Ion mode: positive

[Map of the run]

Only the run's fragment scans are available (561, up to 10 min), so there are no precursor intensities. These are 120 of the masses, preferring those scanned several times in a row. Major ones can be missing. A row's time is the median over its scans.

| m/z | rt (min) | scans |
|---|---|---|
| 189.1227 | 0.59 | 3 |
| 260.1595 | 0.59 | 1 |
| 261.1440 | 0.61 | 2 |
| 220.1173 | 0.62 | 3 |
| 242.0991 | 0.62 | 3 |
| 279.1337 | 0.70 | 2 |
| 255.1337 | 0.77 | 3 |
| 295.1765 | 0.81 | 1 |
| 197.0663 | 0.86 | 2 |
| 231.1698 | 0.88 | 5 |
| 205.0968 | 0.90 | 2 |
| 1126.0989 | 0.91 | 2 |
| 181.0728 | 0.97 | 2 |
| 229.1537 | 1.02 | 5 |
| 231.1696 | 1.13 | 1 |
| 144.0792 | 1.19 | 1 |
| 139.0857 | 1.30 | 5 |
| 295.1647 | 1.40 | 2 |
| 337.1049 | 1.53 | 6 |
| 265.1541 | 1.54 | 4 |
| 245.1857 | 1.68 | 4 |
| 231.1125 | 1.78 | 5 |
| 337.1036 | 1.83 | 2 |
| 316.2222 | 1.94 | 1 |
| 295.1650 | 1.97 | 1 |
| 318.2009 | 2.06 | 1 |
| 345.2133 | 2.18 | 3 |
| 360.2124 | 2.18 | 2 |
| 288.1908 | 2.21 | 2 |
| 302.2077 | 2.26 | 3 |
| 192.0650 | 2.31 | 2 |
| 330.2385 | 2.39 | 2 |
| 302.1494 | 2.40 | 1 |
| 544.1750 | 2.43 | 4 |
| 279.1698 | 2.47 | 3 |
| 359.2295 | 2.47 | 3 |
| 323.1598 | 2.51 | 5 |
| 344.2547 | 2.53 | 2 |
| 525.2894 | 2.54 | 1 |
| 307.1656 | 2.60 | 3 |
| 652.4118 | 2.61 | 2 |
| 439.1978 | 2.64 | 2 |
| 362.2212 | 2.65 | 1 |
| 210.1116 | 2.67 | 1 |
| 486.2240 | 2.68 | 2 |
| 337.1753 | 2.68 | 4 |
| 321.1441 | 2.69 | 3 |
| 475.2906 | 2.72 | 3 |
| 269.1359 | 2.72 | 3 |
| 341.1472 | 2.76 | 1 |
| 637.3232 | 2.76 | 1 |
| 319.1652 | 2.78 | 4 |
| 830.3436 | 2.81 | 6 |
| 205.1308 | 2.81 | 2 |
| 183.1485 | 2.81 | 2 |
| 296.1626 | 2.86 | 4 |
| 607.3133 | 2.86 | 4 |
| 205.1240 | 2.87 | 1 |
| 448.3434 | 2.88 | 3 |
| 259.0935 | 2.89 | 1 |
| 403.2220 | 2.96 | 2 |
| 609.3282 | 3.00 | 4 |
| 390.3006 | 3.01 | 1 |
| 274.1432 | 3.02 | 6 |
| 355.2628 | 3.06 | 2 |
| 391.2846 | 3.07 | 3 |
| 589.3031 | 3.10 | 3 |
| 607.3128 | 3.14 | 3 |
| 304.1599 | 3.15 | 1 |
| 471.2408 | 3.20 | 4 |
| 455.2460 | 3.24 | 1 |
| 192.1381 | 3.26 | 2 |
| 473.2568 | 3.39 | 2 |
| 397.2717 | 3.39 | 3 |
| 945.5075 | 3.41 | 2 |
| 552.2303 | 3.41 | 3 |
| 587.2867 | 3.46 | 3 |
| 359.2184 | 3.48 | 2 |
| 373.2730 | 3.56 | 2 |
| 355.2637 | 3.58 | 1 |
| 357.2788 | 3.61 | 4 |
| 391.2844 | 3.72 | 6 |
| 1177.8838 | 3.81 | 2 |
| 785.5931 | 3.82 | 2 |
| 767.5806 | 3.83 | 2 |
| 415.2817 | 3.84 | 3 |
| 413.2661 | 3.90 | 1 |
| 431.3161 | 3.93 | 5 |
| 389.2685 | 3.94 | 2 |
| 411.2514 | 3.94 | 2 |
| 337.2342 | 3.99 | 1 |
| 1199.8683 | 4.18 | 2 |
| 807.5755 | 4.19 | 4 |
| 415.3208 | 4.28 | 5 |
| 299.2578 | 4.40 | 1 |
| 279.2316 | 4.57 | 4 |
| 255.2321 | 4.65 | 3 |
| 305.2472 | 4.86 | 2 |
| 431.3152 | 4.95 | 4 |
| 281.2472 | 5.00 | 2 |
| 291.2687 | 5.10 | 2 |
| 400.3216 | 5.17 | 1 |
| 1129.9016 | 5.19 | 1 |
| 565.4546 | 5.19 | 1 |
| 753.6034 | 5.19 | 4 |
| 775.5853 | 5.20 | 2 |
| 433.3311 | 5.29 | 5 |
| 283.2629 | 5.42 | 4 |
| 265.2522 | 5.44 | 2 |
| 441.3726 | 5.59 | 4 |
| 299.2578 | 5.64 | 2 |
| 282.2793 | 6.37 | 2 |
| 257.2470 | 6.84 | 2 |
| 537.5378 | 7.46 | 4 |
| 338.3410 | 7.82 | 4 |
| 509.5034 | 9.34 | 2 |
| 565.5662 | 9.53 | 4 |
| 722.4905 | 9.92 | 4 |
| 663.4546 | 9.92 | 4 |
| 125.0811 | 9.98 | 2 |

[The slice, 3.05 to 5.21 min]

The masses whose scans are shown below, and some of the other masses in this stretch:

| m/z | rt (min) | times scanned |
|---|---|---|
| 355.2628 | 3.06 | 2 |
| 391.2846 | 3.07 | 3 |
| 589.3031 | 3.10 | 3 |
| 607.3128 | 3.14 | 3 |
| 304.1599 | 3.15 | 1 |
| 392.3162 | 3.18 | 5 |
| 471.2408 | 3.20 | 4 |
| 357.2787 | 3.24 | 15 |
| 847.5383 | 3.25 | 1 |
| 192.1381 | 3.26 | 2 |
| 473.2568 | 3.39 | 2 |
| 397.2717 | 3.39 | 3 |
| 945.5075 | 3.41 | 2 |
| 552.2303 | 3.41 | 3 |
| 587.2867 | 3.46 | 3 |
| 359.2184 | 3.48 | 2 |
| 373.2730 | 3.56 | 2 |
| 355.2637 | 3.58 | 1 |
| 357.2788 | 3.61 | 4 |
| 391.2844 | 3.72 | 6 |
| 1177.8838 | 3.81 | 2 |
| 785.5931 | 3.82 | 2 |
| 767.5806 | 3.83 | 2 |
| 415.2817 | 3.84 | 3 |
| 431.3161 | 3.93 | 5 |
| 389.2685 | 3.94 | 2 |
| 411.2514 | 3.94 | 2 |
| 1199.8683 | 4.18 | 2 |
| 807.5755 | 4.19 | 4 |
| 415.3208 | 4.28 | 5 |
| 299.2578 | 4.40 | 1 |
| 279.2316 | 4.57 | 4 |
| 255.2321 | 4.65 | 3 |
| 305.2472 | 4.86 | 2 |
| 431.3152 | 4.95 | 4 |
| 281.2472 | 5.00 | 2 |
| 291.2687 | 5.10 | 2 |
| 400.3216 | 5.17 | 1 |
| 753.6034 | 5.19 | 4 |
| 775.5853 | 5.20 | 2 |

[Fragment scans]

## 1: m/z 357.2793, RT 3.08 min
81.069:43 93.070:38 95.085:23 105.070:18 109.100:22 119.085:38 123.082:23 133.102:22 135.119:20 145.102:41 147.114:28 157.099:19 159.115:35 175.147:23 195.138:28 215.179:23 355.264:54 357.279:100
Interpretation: Ion formula C24H37O2+; adduct and structure open.

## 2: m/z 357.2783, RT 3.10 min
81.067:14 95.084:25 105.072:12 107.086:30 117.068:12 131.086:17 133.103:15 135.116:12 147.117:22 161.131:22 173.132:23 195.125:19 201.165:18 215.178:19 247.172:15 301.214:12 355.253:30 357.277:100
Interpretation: Ion formula probably C24H37O2+.

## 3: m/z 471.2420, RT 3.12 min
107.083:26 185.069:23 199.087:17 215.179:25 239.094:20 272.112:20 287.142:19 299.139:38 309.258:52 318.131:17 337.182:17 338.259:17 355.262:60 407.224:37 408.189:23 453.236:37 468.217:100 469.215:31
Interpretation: Ion formula C24H39O7S+; adduct and structure open. This scan alone may not settle the call. Some main peaks are unassigned, so the spectrum may be mixed.

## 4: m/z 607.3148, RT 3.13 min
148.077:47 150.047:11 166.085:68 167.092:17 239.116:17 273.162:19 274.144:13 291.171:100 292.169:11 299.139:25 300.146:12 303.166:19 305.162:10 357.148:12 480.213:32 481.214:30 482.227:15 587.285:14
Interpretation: Ion C33H43N4O7+, likely [M+H]+ of C33H42N4O7; structure open.
Peaks:
- 166.085 = C9H12NO2+
- 167.092 = C7H11N4O+
- 239.116 = C15H15N2O+
- 273.162 = C21H21+
- 274.144 = C16H20NO3+
- 291.171 = C16H23N2O3+
- 292.169 = C20H22NO+
- 299.139 = C17H19N2O3+
- 300.146 = C17H20N2O3+•
- 303.166 = C12H23N4O5+
- 357.148 = C24H21O3+
- 481.214 = C30H29N2O4+

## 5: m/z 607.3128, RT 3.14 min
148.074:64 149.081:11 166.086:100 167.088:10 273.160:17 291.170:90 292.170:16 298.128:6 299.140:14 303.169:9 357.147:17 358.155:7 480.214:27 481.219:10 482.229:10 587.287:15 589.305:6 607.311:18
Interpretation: Ion C33H43N4O7+, likely [M+H]+ of C33H42N4O7; structure open.
Peaks:
- 148.074 = C9H10NO+
- 166.086 = C9H12NO2+
- 273.160 = C16H21N2O2+
- 291.170 = C16H23N2O3+
- 292.170 = C20H22NO+
- 298.128 = C14H20NO6+
- 303.169 = C17H23N2O3+
- 357.147 = C24H21O3+
- 358.155 = C22H20N3O2+
- 607.311 = precursor

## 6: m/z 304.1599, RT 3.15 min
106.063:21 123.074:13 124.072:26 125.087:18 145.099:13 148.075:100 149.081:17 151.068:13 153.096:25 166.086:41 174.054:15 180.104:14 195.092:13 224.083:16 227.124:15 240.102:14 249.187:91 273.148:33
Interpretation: No annotation.

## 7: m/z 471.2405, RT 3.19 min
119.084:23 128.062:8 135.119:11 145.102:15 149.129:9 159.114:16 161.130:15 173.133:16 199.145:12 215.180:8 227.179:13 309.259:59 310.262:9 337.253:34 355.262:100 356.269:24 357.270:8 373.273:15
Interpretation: Ion C24H39O7S+, likely [M+H]+ of C24H38O7S; structure open. Some main peaks are unassigned, so the spectrum may be mixed.

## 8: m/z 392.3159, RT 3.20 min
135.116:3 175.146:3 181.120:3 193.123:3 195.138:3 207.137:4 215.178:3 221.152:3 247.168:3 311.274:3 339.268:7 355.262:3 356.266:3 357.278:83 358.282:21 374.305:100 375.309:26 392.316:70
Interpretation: Ion C24H42NO3+, likely [M+H]+ of C24H41NO3; structure open. Likely class: Steroids and steroid derivatives.
Peaks:
- 339.268 = C24H35O+ (loss of 2 H2O + NH3)
- 357.278 = C24H37O2+ (loss of H2O + NH3)
- 374.305 = C24H40NO2+ (loss of H2O)
- 392.316 = precursor
Ranked candidates for C24H41NO3 [M+H]+:
- CC(CCC(=O)O)C1CCC2C3CCC4CC(N)CCC4(C)C3CC(O)C12C (6%)
- CC(CCC(=O)O)C1CCC2C3C(O)CC4CC(N)CCC4(C)C3CCC12C (5%)
- something else (89%)

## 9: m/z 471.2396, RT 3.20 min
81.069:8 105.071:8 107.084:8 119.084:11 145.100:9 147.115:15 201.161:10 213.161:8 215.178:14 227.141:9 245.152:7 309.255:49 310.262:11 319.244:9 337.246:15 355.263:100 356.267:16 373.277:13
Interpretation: Ion C24H39O7S+, likely [M+H]+ of C24H38O7S; structure open.
Peaks:
- 81.069 = C6H9+
- 107.084 = C8H11+
- 119.084 = C9H11+
- 145.100 = C11H13+
- 215.178 = C16H23+
- 227.141 = C16H19O+
- 245.152 = C16H21O2+
- 309.255 = C23H33+
- 319.244 = C21H35S+ (loss of C3H4O7)
- 355.263 = C21H39O2S+ (loss of C3O5)
Ranked candidates for C24H38O7S [M+H]+:
- CC(CCC(=O)O)C1CCC2C3CCC4CC(OS(=O)(=O)O)CCC4(C)C3CC(=O)C12C (in silico) (13%)
- something else (87%)

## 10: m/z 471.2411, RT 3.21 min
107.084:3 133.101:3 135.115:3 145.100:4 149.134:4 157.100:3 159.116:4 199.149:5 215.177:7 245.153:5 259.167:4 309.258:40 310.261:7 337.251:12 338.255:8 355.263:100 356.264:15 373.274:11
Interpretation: Ion C24H39O7S+, likely [M+H]+ of C24H38O7S; structure open.
Peaks:
- 145.100 = C11H13+
- 159.116 = C12H15+
- 245.153 = C16H21O2+
- 355.263 = C21H39O2S+ (loss of C3O5)
- 373.274 = C24H37O3+ (loss of H2O4S)
Ranked candidates for C24H38O7S [M+H]+:
- CC(CCC(=O)O)C1CCC2C3CCC4CC(OS(=O)(=O)O)CCC4(C)C3CC(=O)C12C (in silico) (13%)
- CC(CCC(=O)OS(=O)(=O)O)C1CCC2C3CCC4CC(O)CCC4(C)C3CC(=O)C12C (in silico) (3%)
- something else (84%)

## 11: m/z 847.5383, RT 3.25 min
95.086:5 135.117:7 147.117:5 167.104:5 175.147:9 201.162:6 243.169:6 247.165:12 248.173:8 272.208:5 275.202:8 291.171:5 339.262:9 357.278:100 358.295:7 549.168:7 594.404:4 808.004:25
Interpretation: Ion formula probably C48H79O10S+.
Peaks:
- 95.086 = C7H11+
- 135.117 = C10H15+
- 147.117 = C11H15+
- 175.147 = C13H19+
- 201.162 = C15H21+
- 275.202 = C15H31O2S+
- 291.171 = C21H23O+

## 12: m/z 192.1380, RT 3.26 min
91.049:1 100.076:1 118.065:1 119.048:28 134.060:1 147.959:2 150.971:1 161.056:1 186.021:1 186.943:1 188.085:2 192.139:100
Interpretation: Ion formula C12H18NO+; adduct and structure open.
Peaks:
- 119.048 = C8H7O+ (loss of C4H11N)
- 134.060 = C8H8NO+ (loss of C4H10)
- 192.139 = precursor

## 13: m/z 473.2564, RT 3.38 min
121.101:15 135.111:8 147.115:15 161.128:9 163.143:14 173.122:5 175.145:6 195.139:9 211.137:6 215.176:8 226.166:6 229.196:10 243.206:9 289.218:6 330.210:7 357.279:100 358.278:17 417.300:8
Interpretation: Ion C24H41O7S+, likely [M+H]+ of C24H40O7S; structure open. Likely class: Steroids and steroid derivatives.
Peaks:
- 121.101 = C9H13+
- 229.196 = C14H29S+
- 289.218 = C16H33O2S+ (loss of C8H8O5)
- 357.279 = C21H41O2S+ (loss of C3O5)

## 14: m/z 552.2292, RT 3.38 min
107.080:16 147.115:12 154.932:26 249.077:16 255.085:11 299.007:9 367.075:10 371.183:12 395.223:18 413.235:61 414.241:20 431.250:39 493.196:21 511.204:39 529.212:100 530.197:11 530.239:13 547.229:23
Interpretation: Low-mass fragments fit 107.080 C3H11N2O2+.

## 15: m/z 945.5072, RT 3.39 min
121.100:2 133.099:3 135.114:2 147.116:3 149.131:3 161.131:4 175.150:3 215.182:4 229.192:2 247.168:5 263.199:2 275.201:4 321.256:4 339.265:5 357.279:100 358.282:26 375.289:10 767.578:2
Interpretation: Comes out with scan 13, and the two masses fit one molecule, C24H40O7S, as [M+H]+ there and [2M+H]+ here. That would make the ion C48H81O14S2+.
Peaks:
- 247.168 = C16H23O2+
- 321.256 = C24H33+
- 339.265 = C24H35O+
Ranked candidates for C24H40O7S [2M+H]+:
- Ursodeoxycholic acid 3-sulfate, CC(CCC(=O)O)C1CCC2C3C(O)CC4CC(OS(=O)(=O)O)CCC4(C)C3CCC12C (13%)
- CC(CCC(=O)O)C1CCC2C3CCC4CC(OS(=O)(=O)O)CCC4(C)C3CC(O)C12C (12%)
- deoxycholic acid 12-sulfate, CC(CCC(=O)O)C1CCC2C3CCC4CC(O)CCC4(C)C3CC(OS(=O)(=O)O)C12C (6%)
- Chenodeoxycholic acid sulfate, CC(CCC(=O)O)C1CCC2C3C(OS(=O)(=O)O)CC4CC(O)CCC4(C)C3CCC12C (4%)
- something else (65%)

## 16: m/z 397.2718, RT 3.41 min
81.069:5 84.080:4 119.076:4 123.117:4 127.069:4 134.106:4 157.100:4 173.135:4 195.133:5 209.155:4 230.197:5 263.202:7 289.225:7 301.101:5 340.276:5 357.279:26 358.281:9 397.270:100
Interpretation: Low-mass fragments fit 123.117 C9H15+, 84.080 C5H10N+. Commonly read as 84.080 (lysine or pipecolate immonium), though other structures fit.

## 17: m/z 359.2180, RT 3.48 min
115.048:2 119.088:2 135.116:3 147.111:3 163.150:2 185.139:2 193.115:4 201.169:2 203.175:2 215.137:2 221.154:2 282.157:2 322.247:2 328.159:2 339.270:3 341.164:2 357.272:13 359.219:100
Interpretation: Low-mass fragments fit 135.116 C10H15+.

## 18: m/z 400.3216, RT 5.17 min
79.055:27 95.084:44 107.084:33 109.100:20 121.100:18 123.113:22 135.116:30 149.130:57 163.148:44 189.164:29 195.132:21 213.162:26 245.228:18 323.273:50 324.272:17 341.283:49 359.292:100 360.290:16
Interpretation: Ion formula C26H42NO2+; adduct and structure open.
Peaks:
- 79.055 = C6H7+
- 95.084 = C7H11+
- 107.084 = C8H11+
- 109.100 = C8H13+
- 121.100 = C9H13+
- 135.116 = C10H15+
- 163.148 = C12H19+
- 189.164 = C14H21+
- 213.162 = C16H21+ (loss of C10H21NO2)
- 323.273 = C24H35+ (loss of C2H7NO2)
- 341.283 = C24H37O+ (loss of C2H5NO)
- 359.292 = C24H39O2+ (loss of C2H3N)
- 360.290 = C23H38NO2+ (loss of C3H4)

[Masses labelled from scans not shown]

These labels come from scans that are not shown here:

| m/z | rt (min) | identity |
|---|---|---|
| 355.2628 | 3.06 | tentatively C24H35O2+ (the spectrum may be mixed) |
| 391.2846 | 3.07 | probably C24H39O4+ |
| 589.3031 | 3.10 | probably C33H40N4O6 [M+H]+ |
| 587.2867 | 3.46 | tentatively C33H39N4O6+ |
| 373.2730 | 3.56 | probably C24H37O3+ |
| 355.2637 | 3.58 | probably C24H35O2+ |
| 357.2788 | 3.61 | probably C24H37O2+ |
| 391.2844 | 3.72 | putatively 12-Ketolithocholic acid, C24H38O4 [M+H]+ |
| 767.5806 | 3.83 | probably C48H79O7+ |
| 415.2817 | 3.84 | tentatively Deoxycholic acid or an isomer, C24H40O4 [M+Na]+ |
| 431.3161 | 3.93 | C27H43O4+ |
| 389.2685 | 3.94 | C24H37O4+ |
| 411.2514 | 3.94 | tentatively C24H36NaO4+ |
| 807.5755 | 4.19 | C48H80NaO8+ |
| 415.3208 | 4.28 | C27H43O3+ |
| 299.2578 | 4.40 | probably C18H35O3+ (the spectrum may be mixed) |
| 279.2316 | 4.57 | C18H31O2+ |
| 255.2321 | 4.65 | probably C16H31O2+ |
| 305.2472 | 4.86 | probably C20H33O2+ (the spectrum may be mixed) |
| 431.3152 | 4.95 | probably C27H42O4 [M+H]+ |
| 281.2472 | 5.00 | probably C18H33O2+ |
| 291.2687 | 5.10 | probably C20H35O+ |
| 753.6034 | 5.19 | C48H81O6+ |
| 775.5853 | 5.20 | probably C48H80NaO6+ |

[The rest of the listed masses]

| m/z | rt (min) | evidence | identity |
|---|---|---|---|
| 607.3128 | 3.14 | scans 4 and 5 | probably C33H42N4O7 [M+H]+ |
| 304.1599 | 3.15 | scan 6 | unknown |
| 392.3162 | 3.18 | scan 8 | probably C24H41NO3 [M+H]+ |
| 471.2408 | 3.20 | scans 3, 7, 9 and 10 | probably C24H38O7S [M+H]+ (the spectrum may be mixed) |
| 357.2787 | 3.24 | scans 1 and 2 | probably C24H37O2+ |
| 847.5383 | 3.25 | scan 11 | tentatively C48H79O10S+ |
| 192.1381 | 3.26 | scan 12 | C12H18NO+ |
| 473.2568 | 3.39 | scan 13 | probably C24H40O7S [M+H]+ |
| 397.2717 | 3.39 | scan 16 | unknown |
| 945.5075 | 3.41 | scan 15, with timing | probably [2M+H]+ of the molecule that gives 473.2568 (C24H40O7S) |
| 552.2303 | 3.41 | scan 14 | unknown |
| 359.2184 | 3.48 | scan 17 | unknown |
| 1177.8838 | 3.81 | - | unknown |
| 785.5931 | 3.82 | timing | probably [2M+H]+ of the molecule that gives 415.2817 (tentatively Deoxycholic acid or an isomer) |
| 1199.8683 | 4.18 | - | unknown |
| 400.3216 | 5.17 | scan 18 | C26H42NO2+ |

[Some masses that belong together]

- At 3.39 min, 2 masses probably come from one molecule, C24H40O7S: 473.2568 [M+H]+ and 945.5075 [2M+H]+.
- At 3.84 min, 2 masses probably come from one molecule, tentatively Deoxycholic acid or an isomer (C24H40O4): 415.2817 [M+Na]+ and 785.5931 [2M+H]+.